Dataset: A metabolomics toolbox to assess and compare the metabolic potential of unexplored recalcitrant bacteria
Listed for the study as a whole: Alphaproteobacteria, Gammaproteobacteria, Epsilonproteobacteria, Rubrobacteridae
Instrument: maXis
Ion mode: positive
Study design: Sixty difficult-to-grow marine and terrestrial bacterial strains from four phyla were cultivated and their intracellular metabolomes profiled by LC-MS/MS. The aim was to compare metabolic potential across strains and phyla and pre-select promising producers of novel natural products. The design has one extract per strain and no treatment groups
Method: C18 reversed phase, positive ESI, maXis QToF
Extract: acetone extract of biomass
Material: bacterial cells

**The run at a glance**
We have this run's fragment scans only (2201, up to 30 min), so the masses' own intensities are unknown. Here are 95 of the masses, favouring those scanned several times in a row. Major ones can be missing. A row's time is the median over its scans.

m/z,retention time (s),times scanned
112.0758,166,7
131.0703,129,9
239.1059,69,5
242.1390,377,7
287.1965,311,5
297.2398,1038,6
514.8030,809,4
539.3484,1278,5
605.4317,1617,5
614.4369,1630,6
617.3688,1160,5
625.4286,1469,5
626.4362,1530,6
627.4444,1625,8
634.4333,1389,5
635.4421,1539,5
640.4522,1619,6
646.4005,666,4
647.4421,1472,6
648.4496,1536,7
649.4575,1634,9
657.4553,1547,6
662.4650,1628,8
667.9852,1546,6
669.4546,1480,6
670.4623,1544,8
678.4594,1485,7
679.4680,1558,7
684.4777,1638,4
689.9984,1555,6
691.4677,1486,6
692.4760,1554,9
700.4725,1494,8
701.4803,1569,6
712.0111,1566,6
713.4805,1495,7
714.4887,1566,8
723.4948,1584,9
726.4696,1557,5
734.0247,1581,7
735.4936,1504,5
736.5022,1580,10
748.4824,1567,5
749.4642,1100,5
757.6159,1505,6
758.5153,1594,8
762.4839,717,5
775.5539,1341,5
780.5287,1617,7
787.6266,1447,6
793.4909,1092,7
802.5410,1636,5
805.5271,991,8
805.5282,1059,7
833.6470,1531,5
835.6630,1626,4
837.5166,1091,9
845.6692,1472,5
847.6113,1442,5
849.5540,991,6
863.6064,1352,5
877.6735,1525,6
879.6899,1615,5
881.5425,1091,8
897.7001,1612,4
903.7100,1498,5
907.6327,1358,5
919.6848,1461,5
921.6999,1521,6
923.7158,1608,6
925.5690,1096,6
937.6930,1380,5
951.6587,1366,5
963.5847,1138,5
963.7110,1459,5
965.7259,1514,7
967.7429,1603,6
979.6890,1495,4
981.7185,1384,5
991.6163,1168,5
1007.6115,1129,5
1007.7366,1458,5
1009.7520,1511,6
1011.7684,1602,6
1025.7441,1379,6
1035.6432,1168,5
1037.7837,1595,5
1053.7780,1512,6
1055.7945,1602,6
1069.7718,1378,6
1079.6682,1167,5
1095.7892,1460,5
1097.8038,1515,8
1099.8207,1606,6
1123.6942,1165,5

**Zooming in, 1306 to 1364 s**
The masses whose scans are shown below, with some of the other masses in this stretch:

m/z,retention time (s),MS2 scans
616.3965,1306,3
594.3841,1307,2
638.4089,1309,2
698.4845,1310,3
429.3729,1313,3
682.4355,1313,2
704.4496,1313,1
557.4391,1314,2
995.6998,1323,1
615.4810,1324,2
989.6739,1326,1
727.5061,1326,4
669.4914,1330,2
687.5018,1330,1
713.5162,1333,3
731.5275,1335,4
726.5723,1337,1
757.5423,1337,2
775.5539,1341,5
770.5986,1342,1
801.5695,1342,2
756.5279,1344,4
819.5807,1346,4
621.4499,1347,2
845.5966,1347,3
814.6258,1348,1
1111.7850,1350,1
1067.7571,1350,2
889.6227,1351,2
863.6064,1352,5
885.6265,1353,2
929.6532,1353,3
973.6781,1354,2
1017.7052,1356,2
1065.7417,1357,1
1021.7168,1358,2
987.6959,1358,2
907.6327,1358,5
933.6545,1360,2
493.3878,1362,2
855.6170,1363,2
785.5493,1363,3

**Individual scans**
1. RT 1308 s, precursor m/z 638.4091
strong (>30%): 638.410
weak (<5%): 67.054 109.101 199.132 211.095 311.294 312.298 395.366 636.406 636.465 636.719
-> Small ions: 109.101 C8H13+, 67.054 C5H7+. Tentative formulas, best first: C29H61NNaO12+ 0.19. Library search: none.

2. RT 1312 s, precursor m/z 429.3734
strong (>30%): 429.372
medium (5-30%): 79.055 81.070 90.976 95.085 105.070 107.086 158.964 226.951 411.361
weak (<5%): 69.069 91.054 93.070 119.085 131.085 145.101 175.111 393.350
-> Best ion formula, uncertain: C29H49O2+.
Candidates for C29H48O2 [M+H]+, with the chance of each:
CCC(CCC(C)C1CCC2C3C(=O)C=C4CC(O)CCC4(C)C3CCC12C)C(C)C: 0.24
1alpha-Hydroxyvitamin D5, C=C1C(=CC=C2CCCC3(C)C2CCC3C(C)CCC(CC)C(C)C)CC(O)CC1O: 0.07
1alpha-hydroxy-26,27-dimethylvitamin D3, C=C1C(=CC=C2CCCC3(C)C2CCC3C(C)CCCC(CC)CC)CC(O)CC1O: 0.07
6alpha-hydroxystigmast-4-en-3-one, CCC(CCC(C)C1CCC2C3CC(O)C4=CC(=O)CCC4(C)C3CCC12C)C(C)C: 0.07
CCC(CCC(C)C1CCC2C3C(C=O)=C4CC(O)CCC4(C)C3CCC12C)C(C)C: 0.05
none of these: 0.50
Annotated peaks:
m/z 429.372 precursor
m/z 411.361 C29H47O+ loss of H2O
m/z 175.111 C12H15O+
m/z 145.101 C11H13+
m/z 131.085 C10H11+
m/z 119.085 C9H11+
m/z 107.086 C8H11+
m/z 105.070 C8H9+
m/z 95.085 C7H11+
m/z 93.070 C7H9+
m/z 91.054 C7H7+
m/z 81.070 C6H9+
m/z 79.055 C6H7+
m/z 69.069 C5H9+

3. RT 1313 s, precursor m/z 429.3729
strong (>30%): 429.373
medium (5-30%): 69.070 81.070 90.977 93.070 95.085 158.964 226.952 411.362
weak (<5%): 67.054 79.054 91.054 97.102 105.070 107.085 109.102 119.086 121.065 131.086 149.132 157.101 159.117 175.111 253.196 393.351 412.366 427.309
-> Best ion formula, uncertain: C29H49O2+.
Candidates for C29H48O2 [M+H]+, with the chance of each:
CCC(CCC(C)C1CCC2C3C(=O)C=C4CC(O)CCC4(C)C3CCC12C)C(C)C: 0.24
1alpha-Hydroxyvitamin D5, C=C1C(=CC=C2CCCC3(C)C2CCC3C(C)CCC(CC)C(C)C)CC(O)CC1O: 0.07
1alpha-hydroxy-26,27-dimethylvitamin D3, C=C1C(=CC=C2CCCC3(C)C2CCC3C(C)CCCC(CC)CC)CC(O)CC1O: 0.07
6alpha-hydroxystigmast-4-en-3-one, CCC(CCC(C)C1CCC2C3CC(O)C4=CC(=O)CCC4(C)C3CCC12C)C(C)C: 0.07
CCC(CCC(C)C1CCC2C3C(C=O)=C4CC(O)CCC4(C)C3CCC12C)C(C)C: 0.05
none of these: 0.50
Annotated peaks:
m/z 429.373 precursor
m/z 411.362 C29H47O+ loss of H2O
m/z 393.351 C29H45+ loss of 2 H2O
m/z 175.111 C12H15O+
m/z 159.117 C12H15+
m/z 157.101 C12H13+
m/z 149.132 C11H17+
m/z 131.086 C10H11+
m/z 121.065 C8H9O+
m/z 119.086 C9H11+
m/z 109.102 C8H13+
m/z 107.085 C8H11+
m/z 105.070 C8H9+
m/z 97.102 C7H13+
m/z 95.085 C7H11+
m/z 93.070 C7H9+
m/z 91.054 C7H7+
m/z 81.070 C6H9+
m/z 79.054 C6H7+
m/z 69.070 C5H9+
m/z 67.054 C5H7+

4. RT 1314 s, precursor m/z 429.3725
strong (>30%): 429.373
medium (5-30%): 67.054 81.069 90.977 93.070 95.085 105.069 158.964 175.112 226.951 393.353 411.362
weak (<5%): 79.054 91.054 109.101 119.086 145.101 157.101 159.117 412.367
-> Best ion formula, uncertain: C29H49O2+. Class: Steroids and steroid derivatives.
Candidates for C29H48O2 [M+H]+, with the chance of each:
CCC(CCC(C)C1CCC2C3C(=O)C=C4CC(O)CCC4(C)C3CCC12C)C(C)C: 0.24
1alpha-Hydroxyvitamin D5, C=C1C(=CC=C2CCCC3(C)C2CCC3C(C)CCC(CC)C(C)C)CC(O)CC1O: 0.07
1alpha-hydroxy-26,27-dimethylvitamin D3, C=C1C(=CC=C2CCCC3(C)C2CCC3C(C)CCCC(CC)CC)CC(O)CC1O: 0.07
6alpha-hydroxystigmast-4-en-3-one, CCC(CCC(C)C1CCC2C3CC(O)C4=CC(=O)CCC4(C)C3CCC12C)C(C)C: 0.07
CCC(CCC(C)C1CCC2C3C(C=O)=C4CC(O)CCC4(C)C3CCC12C)C(C)C: 0.05
none of these: 0.50
Annotated peaks:
m/z 429.373 precursor
m/z 411.362 C29H47O+ loss of H2O
m/z 393.353 C29H45+ loss of 2 H2O
m/z 175.112 C12H15O+
m/z 159.117 C12H15+
m/z 157.101 C12H13+
m/z 145.101 C11H13+
m/z 119.086 C9H11+
m/z 109.101 C8H13+
m/z 105.069 C8H9+
m/z 95.085 C7H11+
m/z 93.070 C7H9+
m/z 91.054 C7H7+
m/z 81.069 C6H9+
m/z 79.054 C6H7+
m/z 67.054 C5H7+

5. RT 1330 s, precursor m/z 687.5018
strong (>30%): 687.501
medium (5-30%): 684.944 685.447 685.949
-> Likely inorganic or metal-containing ion.

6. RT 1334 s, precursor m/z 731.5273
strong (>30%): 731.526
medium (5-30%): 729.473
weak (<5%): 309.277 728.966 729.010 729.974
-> Best ion formula, uncertain: C38H76NaO11+. Another ion of the same compound would help confirm this.

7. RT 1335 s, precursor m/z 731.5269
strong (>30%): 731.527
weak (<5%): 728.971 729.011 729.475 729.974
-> Best ion formula, uncertain: C38H76NaO11+. Another ion of the same compound would help confirm this.

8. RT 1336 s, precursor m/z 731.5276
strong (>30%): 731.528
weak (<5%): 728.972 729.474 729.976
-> Best ion formula, uncertain: C38H76NaO11+. Another ion of the same compound would help confirm this.

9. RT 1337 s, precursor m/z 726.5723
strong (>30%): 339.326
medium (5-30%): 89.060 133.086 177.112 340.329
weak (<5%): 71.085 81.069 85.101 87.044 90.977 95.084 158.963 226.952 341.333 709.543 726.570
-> Ion C38H80NO11+, likely [M+NH4]+ of C38H76O11; structure open.
Candidates for C38H76O11 [M+NH4]+, with the chance of each:
CCCCCCCCC=CCCCCCCCCOCCOCCOCCOCCOCCOCCOCCOCCOCCOCCO: 0.23
CCCCCCCCCCCCCCCCCCCC(=O)OCCOCCOCCOCCOCCOCCOCCOCCOCCO (in silico): 0.11
none of these: 0.66
Annotated peaks:
m/z 726.570 precursor
m/z 339.326 C22H43O2+

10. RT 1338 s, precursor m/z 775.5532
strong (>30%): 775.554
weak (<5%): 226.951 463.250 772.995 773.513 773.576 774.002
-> Best ion formula, uncertain: C40H80NaO12+. Another ion of the same compound would help confirm this.

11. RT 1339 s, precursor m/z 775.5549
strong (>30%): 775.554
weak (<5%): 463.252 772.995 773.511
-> Best ion formula, uncertain: C40H80NaO12+. Another ion of the same compound would help confirm this.

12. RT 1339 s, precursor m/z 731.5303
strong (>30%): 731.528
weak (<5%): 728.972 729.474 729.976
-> Elutes with scan 9, and together they fit one molecule, C38H76O11, as [M+NH4]+ there and [M+Na]+ here. That would make the ion C38H76NaO11+.

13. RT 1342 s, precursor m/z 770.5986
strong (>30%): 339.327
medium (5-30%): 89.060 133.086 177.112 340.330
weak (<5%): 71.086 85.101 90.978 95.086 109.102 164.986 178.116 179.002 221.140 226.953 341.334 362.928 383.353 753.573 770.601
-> Ion C40H84NO12+, likely [M+NH4]+ of C40H80O12; structure open.
Candidates for C40H80O12 [M+NH4]+, with the chance of each:
CCCCCCCCCCCCCCCCCCCC(=O)OCCOCCOCCOCCOCCOCCOCCOCCOCCOCCO (in silico): 0.14
CCCCCCCCC=CCCCCCCCCOCCOCCOCCOCCOCCOCCOCCOCCOCCOCCOCCO (in silico): 0.03
none of these: 0.83
Annotated peaks:
m/z 770.601 precursor
m/z 339.327 C22H43O2+
m/z 177.112 C8H17O4+
m/z 133.086 C6H13O3+
m/z 89.060 C4H9O2+

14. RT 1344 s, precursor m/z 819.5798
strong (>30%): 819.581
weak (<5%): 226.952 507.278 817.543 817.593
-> Best ion formula, uncertain: C42H84NaO13+. Another ion of the same compound would help confirm this.

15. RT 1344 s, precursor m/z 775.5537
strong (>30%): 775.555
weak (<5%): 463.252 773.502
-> Comes out with scan 13, and the two masses fit one molecule, C40H80O12, as [M+NH4]+ there and [M+Na]+ here. The ion is then C40H80NaO12+.
Annotated peaks:
m/z 775.555 precursor
m/z 463.252 C20H40NaO10+

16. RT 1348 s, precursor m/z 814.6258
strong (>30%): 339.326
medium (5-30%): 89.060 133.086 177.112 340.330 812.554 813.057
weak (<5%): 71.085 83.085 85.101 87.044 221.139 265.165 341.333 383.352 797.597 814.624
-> Ion C42H88NO13+, likely [M+NH4]+ of C42H84O13; structure open.
Candidates for C42H84O13 [M+NH4]+, with the chance of each:
CCCCCCCCCCCCCCCCCCCC(=O)OCCOCCOCCOCCOCCOCCOCCOCCOCCOCCOCCO (in silico): 0.19
none of these: 0.81
Annotated peaks:
m/z 814.624 precursor
m/z 339.326 C22H43O2+
m/z 177.112 C8H17O4+
m/z 133.086 C6H13O3+
m/z 89.060 C4H9O2+

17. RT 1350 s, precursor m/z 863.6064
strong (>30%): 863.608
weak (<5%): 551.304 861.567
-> Ion C44H88NaO14+, likely [M+Na]+ of C44H88O14; structure open. Another ion of the same compound would help confirm this.
Annotated peaks:
m/z 863.608 precursor
m/z 551.304 C24H48NaO12+

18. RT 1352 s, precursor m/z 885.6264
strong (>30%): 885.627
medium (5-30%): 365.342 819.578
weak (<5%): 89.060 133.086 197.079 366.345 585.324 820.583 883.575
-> Small ions: 133.086 C6H13O3+, 89.060 C4H9O2+. Formula: undetermined. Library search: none.

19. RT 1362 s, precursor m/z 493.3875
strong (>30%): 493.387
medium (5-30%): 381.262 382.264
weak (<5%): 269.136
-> Ion C28H54NaO5+, likely [M+Na]+ of C28H54O5; structure open.
Candidates for C28H54O5 [M+Na]+, with the chance of each:
2-ethylhexyl 6-[6-(2-ethylhexoxy)-6-oxohexoxy]hexanoate, CCCCC(CC)COC(=O)CCCCCOCCCCCC(=O)OCC(CC)CCCC: 0.21
CCCCC(CC)COC(=O)CC(OCC(CC)CCCC)C(=O)OCC(CC)CCCC (in silico): 0.03
none of these: 0.76
Annotated peaks:
m/z 493.387 precursor
m/z 381.262 C20H38NaO5+
m/z 269.136 C12H22NaO5+

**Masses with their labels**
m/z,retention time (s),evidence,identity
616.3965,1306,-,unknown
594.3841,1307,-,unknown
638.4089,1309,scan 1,unknown
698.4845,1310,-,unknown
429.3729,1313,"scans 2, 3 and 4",tentatively C29H49O2+
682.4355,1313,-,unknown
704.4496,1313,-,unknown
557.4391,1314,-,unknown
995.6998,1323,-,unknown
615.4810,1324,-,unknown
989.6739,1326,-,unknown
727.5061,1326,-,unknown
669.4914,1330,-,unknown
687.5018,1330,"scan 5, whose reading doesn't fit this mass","probably an ethoxylated polymer, one of a series 44.026 Da apart in neutral mass"
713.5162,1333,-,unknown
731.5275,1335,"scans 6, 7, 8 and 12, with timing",probably [M+Na]+ of the molecule that gives 726.5723 (C38H76O11)
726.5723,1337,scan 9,probably C38H76O11 [M+NH4]+
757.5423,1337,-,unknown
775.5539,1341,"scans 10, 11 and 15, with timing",probably [M+Na]+ of the molecule that gives 770.5986 (C40H80O12)
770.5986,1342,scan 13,probably C40H80O12 [M+NH4]+
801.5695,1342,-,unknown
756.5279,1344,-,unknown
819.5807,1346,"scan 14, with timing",probably [M+Na]+ of the molecule that gives 814.6258 (C42H84O13)
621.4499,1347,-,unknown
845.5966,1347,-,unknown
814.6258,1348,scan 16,probably C42H84O13 [M+NH4]+
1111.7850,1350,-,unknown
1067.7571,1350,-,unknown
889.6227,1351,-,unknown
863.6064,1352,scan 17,"probably C44H88O14 [M+Na]+, in a PEG-type series, so probably a contaminant"
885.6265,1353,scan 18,unknown
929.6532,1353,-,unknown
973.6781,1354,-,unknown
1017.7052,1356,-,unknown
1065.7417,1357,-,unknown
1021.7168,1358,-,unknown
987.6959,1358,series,"probably an ethoxylated polymer, one of a series 44.026 Da apart in neutral mass"
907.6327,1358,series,"probably an ethoxylated polymer, one of a series 44.026 Da apart in neutral mass"
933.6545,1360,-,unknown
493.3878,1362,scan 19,probably C28H54O5 [M+Na]+
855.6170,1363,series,"probably an ethoxylated polymer, one of a series 44.026 Da apart in neutral mass"
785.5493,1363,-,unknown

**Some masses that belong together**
- At 1337 s, 2 masses probably come from one molecule, C38H76O11: 726.5723 [M+NH4]+ and 731.5275 [M+Na]+.
- At 1342 s, 2 masses probably come from one molecule, C40H80O12: 770.5986 [M+NH4]+ and 775.5539 [M+Na]+.
- At 1348 s, 2 masses probably come from one molecule, C42H84O13: 814.6258 [M+NH4]+ and 819.5807 [M+Na]+.